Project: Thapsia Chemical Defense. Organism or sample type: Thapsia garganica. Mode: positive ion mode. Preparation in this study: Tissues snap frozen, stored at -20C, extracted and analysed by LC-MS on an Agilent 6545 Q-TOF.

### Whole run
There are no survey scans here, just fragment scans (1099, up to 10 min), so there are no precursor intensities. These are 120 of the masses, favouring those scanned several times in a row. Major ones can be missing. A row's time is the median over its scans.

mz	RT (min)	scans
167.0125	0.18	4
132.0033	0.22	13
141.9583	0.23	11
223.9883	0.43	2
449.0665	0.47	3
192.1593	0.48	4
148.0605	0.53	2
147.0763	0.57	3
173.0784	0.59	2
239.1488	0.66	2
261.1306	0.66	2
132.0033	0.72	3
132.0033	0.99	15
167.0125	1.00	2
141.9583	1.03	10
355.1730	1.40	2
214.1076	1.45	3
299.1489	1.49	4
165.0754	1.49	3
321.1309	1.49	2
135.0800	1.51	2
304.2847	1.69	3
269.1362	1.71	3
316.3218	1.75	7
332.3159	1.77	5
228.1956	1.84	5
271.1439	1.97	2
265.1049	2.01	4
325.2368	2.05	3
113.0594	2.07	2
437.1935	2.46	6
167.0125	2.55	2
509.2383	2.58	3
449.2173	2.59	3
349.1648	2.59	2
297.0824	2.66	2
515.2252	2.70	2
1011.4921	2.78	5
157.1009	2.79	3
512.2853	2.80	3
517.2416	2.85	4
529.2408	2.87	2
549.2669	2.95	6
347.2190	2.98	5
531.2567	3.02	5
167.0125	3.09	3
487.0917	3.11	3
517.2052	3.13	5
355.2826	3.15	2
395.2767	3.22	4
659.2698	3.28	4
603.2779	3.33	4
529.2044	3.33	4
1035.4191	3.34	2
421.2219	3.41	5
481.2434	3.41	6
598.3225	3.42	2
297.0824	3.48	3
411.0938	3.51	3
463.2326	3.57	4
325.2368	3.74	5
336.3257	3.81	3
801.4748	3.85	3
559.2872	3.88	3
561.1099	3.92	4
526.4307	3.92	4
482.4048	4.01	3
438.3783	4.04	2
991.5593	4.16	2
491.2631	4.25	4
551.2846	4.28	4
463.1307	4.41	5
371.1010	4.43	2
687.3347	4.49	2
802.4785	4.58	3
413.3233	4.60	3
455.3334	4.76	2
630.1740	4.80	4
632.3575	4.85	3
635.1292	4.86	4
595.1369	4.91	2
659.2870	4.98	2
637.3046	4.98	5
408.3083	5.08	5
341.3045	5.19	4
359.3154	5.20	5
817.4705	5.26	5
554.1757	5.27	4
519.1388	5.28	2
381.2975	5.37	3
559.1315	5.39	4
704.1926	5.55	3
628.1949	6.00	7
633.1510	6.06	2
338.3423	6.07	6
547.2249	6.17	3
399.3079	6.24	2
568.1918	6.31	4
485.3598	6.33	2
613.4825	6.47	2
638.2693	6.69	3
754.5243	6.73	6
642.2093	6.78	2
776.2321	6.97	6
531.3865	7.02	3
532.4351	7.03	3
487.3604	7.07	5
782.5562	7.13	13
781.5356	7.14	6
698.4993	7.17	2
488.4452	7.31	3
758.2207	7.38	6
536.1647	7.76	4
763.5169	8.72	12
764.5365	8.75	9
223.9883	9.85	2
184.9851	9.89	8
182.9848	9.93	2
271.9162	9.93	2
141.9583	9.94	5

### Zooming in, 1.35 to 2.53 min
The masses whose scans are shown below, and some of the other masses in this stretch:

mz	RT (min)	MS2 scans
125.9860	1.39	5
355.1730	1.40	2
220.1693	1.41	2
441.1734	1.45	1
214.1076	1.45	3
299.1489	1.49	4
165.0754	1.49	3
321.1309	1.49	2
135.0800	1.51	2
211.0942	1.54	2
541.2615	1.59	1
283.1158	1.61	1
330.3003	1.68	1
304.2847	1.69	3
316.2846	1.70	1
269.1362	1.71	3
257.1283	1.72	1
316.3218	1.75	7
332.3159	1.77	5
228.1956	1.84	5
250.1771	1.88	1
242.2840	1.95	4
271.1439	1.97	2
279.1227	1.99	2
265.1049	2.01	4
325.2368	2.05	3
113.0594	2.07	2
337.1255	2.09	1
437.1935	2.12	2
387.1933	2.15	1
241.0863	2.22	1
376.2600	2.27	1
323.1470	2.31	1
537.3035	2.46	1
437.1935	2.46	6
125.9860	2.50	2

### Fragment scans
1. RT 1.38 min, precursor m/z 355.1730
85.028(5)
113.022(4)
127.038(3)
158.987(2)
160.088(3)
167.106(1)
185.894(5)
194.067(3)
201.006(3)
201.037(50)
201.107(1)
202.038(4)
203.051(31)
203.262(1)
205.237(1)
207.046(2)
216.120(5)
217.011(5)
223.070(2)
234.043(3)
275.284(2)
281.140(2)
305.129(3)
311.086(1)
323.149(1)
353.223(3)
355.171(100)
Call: Tentative composition C16H28NaO7+. Confidence 0.59.
Peaks: m/z 85.028 C4H5O2+; m/z 113.022 C5H5O3+; m/z 127.038 C6H7O3+; m/z 201.037 C6H10NaO6+ (C10H18O lost); m/z 203.051 C6H12NaO6+ (C10H16O lost); m/z 281.140 C15H21O5+; m/z 355.171 C16H28NaO7+ precursor

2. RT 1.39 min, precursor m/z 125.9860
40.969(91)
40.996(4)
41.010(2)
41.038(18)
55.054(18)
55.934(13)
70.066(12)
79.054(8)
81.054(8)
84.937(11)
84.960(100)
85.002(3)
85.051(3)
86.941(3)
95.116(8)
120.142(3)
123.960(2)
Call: Reads as inorganic or metal-containing ion. Confidence 0.80.

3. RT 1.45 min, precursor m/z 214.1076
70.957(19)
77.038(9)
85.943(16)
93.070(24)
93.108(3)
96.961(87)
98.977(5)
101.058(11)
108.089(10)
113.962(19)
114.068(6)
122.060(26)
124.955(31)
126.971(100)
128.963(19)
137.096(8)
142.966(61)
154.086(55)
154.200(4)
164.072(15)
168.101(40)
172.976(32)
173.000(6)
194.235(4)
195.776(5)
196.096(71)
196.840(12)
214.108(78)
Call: Tentative composition C10H16NO4+. Much of the strong signal is not assigned to this ion.

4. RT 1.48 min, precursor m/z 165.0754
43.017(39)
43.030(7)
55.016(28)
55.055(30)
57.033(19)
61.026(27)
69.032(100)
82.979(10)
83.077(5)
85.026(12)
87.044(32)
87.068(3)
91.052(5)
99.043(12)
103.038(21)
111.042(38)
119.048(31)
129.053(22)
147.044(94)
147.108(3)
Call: Likely formula C6H12O5 ([M+H]+, ion C6H13O5+).

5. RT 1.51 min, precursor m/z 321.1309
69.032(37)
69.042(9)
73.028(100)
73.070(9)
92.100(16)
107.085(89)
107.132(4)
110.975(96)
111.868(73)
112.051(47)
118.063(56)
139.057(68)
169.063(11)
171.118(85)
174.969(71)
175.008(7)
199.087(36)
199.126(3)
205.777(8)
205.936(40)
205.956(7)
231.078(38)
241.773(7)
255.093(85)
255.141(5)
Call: The ion is C15H22NaO6+. Another ion of the same compound would help confirm this.

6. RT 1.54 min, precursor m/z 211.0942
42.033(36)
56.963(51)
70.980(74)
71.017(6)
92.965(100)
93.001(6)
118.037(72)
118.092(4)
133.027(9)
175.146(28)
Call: Tentative composition C9H16NaO4+. This scan alone may not settle the call. Much of the strong signal is not assigned to this ion.

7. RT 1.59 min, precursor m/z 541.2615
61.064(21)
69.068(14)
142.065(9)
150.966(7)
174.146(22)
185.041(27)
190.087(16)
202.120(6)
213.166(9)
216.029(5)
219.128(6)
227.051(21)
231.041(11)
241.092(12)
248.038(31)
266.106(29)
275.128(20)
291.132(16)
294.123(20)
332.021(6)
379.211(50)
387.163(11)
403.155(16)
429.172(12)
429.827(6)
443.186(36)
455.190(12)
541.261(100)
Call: Small ions: 142.065 C10H8N+, 61.064 C3H9O+. No confident formula. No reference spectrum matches.

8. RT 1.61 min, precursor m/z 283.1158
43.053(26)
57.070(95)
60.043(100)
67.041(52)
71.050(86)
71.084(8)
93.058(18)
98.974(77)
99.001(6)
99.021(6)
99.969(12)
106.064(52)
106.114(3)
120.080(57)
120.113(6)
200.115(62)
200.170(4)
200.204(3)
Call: Small ions: 120.113 C4H14N3O+, 120.080 C8H10N+, 71.050 C4H7O+, 57.070 C4H9+, 43.053 C3H7+. Commonly read as 120.080 (phenylalanine immonium), though other structures fit. No confident formula. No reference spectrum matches.

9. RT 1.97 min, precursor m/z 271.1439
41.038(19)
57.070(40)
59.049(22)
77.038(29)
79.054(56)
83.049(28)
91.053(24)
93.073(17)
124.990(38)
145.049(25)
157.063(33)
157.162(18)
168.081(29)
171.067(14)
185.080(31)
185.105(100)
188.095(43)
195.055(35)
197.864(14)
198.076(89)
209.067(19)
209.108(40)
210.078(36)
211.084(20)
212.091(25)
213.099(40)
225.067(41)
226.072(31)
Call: The ion is C16H19N2O2+. This scan alone may not settle the call. Much of the strong signal is not assigned to this ion.

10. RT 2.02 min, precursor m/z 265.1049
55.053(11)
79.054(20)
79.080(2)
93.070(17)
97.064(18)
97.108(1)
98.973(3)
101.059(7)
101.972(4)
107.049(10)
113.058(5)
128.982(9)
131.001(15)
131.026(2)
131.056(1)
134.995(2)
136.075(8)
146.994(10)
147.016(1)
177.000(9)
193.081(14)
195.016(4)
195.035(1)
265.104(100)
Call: Tentative composition C12H18NaO5+. This scan alone may not settle the call. Confidence 0.81.
Peaks: m/z 55.053 C4H7+; m/z 79.054 C6H7+ (C6H11NaO5 lost); m/z 93.070 C7H9+ (C5H9NaO5 lost); m/z 97.064 C6H9O+ (C6H9NaO4 lost); m/z 101.059 C5H9O2+ (C7H9NaO3 lost); m/z 107.049 C7H7O+ (C5H11NaO4 lost); m/z 113.058 C6H9O2+ (C6H9NaO3 lost); m/z 128.982 C4HO5+ (C8H17Na lost); m/z 265.104 C12H18NaO5+ precursor

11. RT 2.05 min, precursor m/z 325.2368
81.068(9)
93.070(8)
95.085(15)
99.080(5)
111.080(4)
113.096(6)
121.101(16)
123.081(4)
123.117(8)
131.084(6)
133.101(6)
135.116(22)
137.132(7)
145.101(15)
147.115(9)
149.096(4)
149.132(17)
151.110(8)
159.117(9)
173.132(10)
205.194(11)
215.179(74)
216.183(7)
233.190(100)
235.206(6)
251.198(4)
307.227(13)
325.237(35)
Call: Probably MG 16:3, C19H32O4, as [M+H]+. Confidence 0.84.
Peaks: m/z 93.070 C7H9+; m/z 95.085 C7H11+; m/z 99.080 C6H11O+; m/z 113.096 C7H13O+; m/z 121.101 C9H13+; m/z 123.081 C8H11O+; m/z 123.117 C9H15+; m/z 133.101 C10H13+ (C9H20O4 lost); m/z 135.116 C10H15+ (C9H18O4 lost); m/z 137.132 C10H17+ (C9H16O4 lost); m/z 145.101 C11H13+; m/z 149.096 C10H13O+ (C9H20O3 lost); m/z 149.132 C11H17+ (C8H16O4 lost); m/z 151.110 C10H15O+ (C9H18O3 lost); m/z 159.117 C12H15+; m/z 173.132 C13H17+; m/z 205.194 C15H25+ (C4H8O4 lost); m/z 215.179 C16H23+; m/z 233.190 C16H25O+ (C3H8O3 lost); m/z 235.206 C16H27O+ (C3H6O3 lost); m/z 251.198 C16H27O2+ (C3H6O2 lost); m/z 307.227 C19H31O3+ (H2O lost); m/z 325.237 C19H33O4+ precursor

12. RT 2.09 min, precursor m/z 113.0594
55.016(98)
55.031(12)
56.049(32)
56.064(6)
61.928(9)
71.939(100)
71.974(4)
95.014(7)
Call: The ion is C6H9O2+. This scan alone may not settle the call. Much of the strong signal is not assigned to this ion.

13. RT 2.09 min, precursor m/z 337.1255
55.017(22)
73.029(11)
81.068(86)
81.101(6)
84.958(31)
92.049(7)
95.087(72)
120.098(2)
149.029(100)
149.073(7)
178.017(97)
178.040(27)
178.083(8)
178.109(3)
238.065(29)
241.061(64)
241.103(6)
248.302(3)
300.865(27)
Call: The ion is C15H22NaO7+. This scan alone may not settle the call. Much of the strong signal is not assigned to this ion.

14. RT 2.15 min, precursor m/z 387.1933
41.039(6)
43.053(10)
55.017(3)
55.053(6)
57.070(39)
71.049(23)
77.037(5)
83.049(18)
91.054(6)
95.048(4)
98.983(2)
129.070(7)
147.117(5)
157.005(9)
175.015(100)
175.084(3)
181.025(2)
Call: Likely formula C19H31O6P ([M+H]+, ion C19H32O6P+). Confidence 0.73.
Chance of each structure for C19H31O6P [M+H]+: CC(C)(C)c1ccc(OP2(=O)OCC(CO)(CO)CO2)c(C(C)(C)C)c1 (in silico) 17%; not listed 83%
Peaks: m/z 41.039 C3H5+; m/z 43.053 C3H7+; m/z 55.053 C4H7+; m/z 57.070 C4H9+; m/z 71.049 C4H7O+; m/z 77.037 C6H5+; m/z 83.049 C5H7O+; m/z 91.054 C7H7+; m/z 95.048 C6H7O+; m/z 129.070 C10H9+; m/z 147.117 C11H15+; m/z 157.005 C6H6O3P+; m/z 175.015 C6H8O4P+

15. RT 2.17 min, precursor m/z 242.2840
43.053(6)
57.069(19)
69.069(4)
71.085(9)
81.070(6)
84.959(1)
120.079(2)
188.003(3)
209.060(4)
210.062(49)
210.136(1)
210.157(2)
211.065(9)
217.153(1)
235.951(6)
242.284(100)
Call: The ion is C16H36N+.

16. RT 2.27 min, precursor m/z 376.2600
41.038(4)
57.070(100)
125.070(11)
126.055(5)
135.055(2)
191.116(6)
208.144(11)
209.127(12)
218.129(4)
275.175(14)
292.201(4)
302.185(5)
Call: [M+H]+ of C21H33N3O3, probably CC(C)(C)C(=O)Nc1cc(NC(=O)C(C)(C)C)cc(NC(=O)C(C)(C)C)c1. Confidence 0.73. Class: Benzene and substituted derivatives.
Chance of each structure for C21H33N3O3 [M+H]+: CC(C)(C)C(=O)Nc1cc(NC(=O)C(C)(C)C)cc(NC(=O)C(C)(C)C)c1 73%; not listed 27%
Peaks: m/z 41.038 C3H5+; m/z 57.070 C4H9+ (*C(C)(C)C); m/z 125.070 C6H9N2O+; m/z 126.055 C6H8NO2+; m/z 191.116 C11H15N2O+ (C10H19NO2 lost); m/z 208.144 C11H18N3O+ (C10H16O2 lost); m/z 209.127 C11H17N2O2+ (C10H17NO lost); m/z 218.129 C12H16N3O+ (C9H18O2 lost); m/z 275.175 C16H23N2O2+ (*c1cc(NC(=O)C(C)(C)C)cc(NC(=O)C(C)(C)C)c1); m/z 292.201 C16H26N3O2+ (*Nc1cc(NC(=O)C(C)(C)C)cc(NC(=O)C(C)(C)C)c1); m/z 302.185 C17H24N3O2+ (C4H10O lost)

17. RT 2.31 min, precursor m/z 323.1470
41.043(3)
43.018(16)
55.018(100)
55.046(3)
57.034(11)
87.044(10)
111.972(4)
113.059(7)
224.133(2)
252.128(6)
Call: Tentative composition C15H24NaO6+. This scan alone may not settle the call. Confidence 0.76.
Chance of each structure for C15H24O6 [M+Na]+: 2-[2-(2-prop-2-enoyloxypropoxy)propoxy]propyl prop-2-enoate, C=CC(=O)OCC(C)OCC(C)OCC(C)OC(=O)C=C 25%; C=CC(=O)OC(C)COCC(C)OCC(C)OC(=O)C=C 4%; C=CC(=O)OCCOCC(C)(C)COCCOC(=O)C=C 3%; not listed 68%
Peaks: m/z 43.018 C2H3O+; m/z 55.018 C3H3O+; m/z 57.034 C3H5O+; m/z 87.044 C4H7O2+; m/z 113.059 C6H9O2+

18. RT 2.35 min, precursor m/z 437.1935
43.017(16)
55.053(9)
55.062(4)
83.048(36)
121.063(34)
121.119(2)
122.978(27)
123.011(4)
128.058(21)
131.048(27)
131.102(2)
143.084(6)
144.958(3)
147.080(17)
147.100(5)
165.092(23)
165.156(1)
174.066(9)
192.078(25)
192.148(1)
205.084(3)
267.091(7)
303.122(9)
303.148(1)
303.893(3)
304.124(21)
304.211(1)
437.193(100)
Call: Tentative composition C24H30NaO6+. This scan alone may not settle the call. Confidence 0.72.
Peaks: m/z 43.017 C2H3O+; m/z 83.048 C5H7O+; m/z 121.063 C8H9O+; m/z 131.048 C9H7O+; m/z 147.080 C10H11O+; m/z 147.100 C7H15O3+; m/z 192.078 C11H12O3+•; m/z 205.084 C10H14NaO3+; m/z 303.122 C17H19O5+ (C7H11NaO lost); m/z 437.193 C24H30NaO6+ precursor

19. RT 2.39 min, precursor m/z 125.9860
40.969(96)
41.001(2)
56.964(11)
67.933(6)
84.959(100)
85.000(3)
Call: Reads as inorganic or metal-containing ion. Confidence 0.80.

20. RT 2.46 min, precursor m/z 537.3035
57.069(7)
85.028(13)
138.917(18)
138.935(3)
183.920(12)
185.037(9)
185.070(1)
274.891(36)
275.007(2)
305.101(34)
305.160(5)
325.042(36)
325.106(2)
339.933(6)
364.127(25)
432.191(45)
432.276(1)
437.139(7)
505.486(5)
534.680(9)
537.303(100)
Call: Tentative composition C27H46NaO9+. This scan alone may not settle the call. Much of the strong signal is not assigned to this ion.

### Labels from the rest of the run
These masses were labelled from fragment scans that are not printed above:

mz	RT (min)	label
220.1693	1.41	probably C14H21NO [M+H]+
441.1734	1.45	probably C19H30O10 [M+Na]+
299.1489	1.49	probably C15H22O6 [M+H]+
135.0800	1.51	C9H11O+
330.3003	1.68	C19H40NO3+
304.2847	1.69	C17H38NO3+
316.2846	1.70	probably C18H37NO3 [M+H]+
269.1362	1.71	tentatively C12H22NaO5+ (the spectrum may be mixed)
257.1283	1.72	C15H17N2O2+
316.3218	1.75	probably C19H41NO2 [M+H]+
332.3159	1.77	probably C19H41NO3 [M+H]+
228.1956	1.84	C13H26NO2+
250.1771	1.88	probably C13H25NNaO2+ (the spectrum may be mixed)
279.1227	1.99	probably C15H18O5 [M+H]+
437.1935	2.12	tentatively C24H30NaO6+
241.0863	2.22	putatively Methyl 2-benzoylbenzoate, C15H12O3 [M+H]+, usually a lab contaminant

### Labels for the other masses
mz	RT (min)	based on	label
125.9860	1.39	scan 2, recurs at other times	probably an inorganic or metal-containing ion (perhaps background, or a peak's tail)
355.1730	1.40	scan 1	tentatively C16H28NaO7+
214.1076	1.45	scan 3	tentatively C10H16NO4+ (the spectrum may be mixed)
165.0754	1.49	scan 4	probably C6H12O5 [M+H]+
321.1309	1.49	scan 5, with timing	probably [M+Na]+ of the molecule that gives 299.1489 (C15H22O6)
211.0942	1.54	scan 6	tentatively C9H16NaO4+ (the spectrum may be mixed)
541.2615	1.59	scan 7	unknown
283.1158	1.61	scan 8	unknown
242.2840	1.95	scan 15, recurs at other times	probably C16H36N+ (perhaps background, or a peak's tail)
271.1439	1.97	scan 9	probably C16H19N2O2+ (the spectrum may be mixed)
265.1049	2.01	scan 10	tentatively C12H18NaO5+
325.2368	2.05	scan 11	likely MG 16:3, C19H32O4 [M+H]+
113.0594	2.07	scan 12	probably C6H9O2+ (the spectrum may be mixed)
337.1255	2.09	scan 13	probably C15H22NaO7+ (the spectrum may be mixed)
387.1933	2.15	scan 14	probably C19H31O6P [M+H]+
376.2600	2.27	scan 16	likely CC(C)(C)C(=O)Nc1cc(NC(=O)C(C)(C)C)cc(NC(=O)C(C)(C)C)c1, C21H33N3O3 [M+H]+, usually a lab contaminant
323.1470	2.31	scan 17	tentatively C15H24NaO6+
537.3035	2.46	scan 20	tentatively C27H46NaO9+ (the spectrum may be mixed)
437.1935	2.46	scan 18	tentatively C24H30NaO6+
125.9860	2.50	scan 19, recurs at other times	probably an inorganic or metal-containing ion (perhaps background, or a peak's tail)

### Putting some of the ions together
- At 1.49 min, 2 masses probably come from one molecule, C15H22O6: 299.1489 [M+H]+ and 321.1309 [M+Na]+.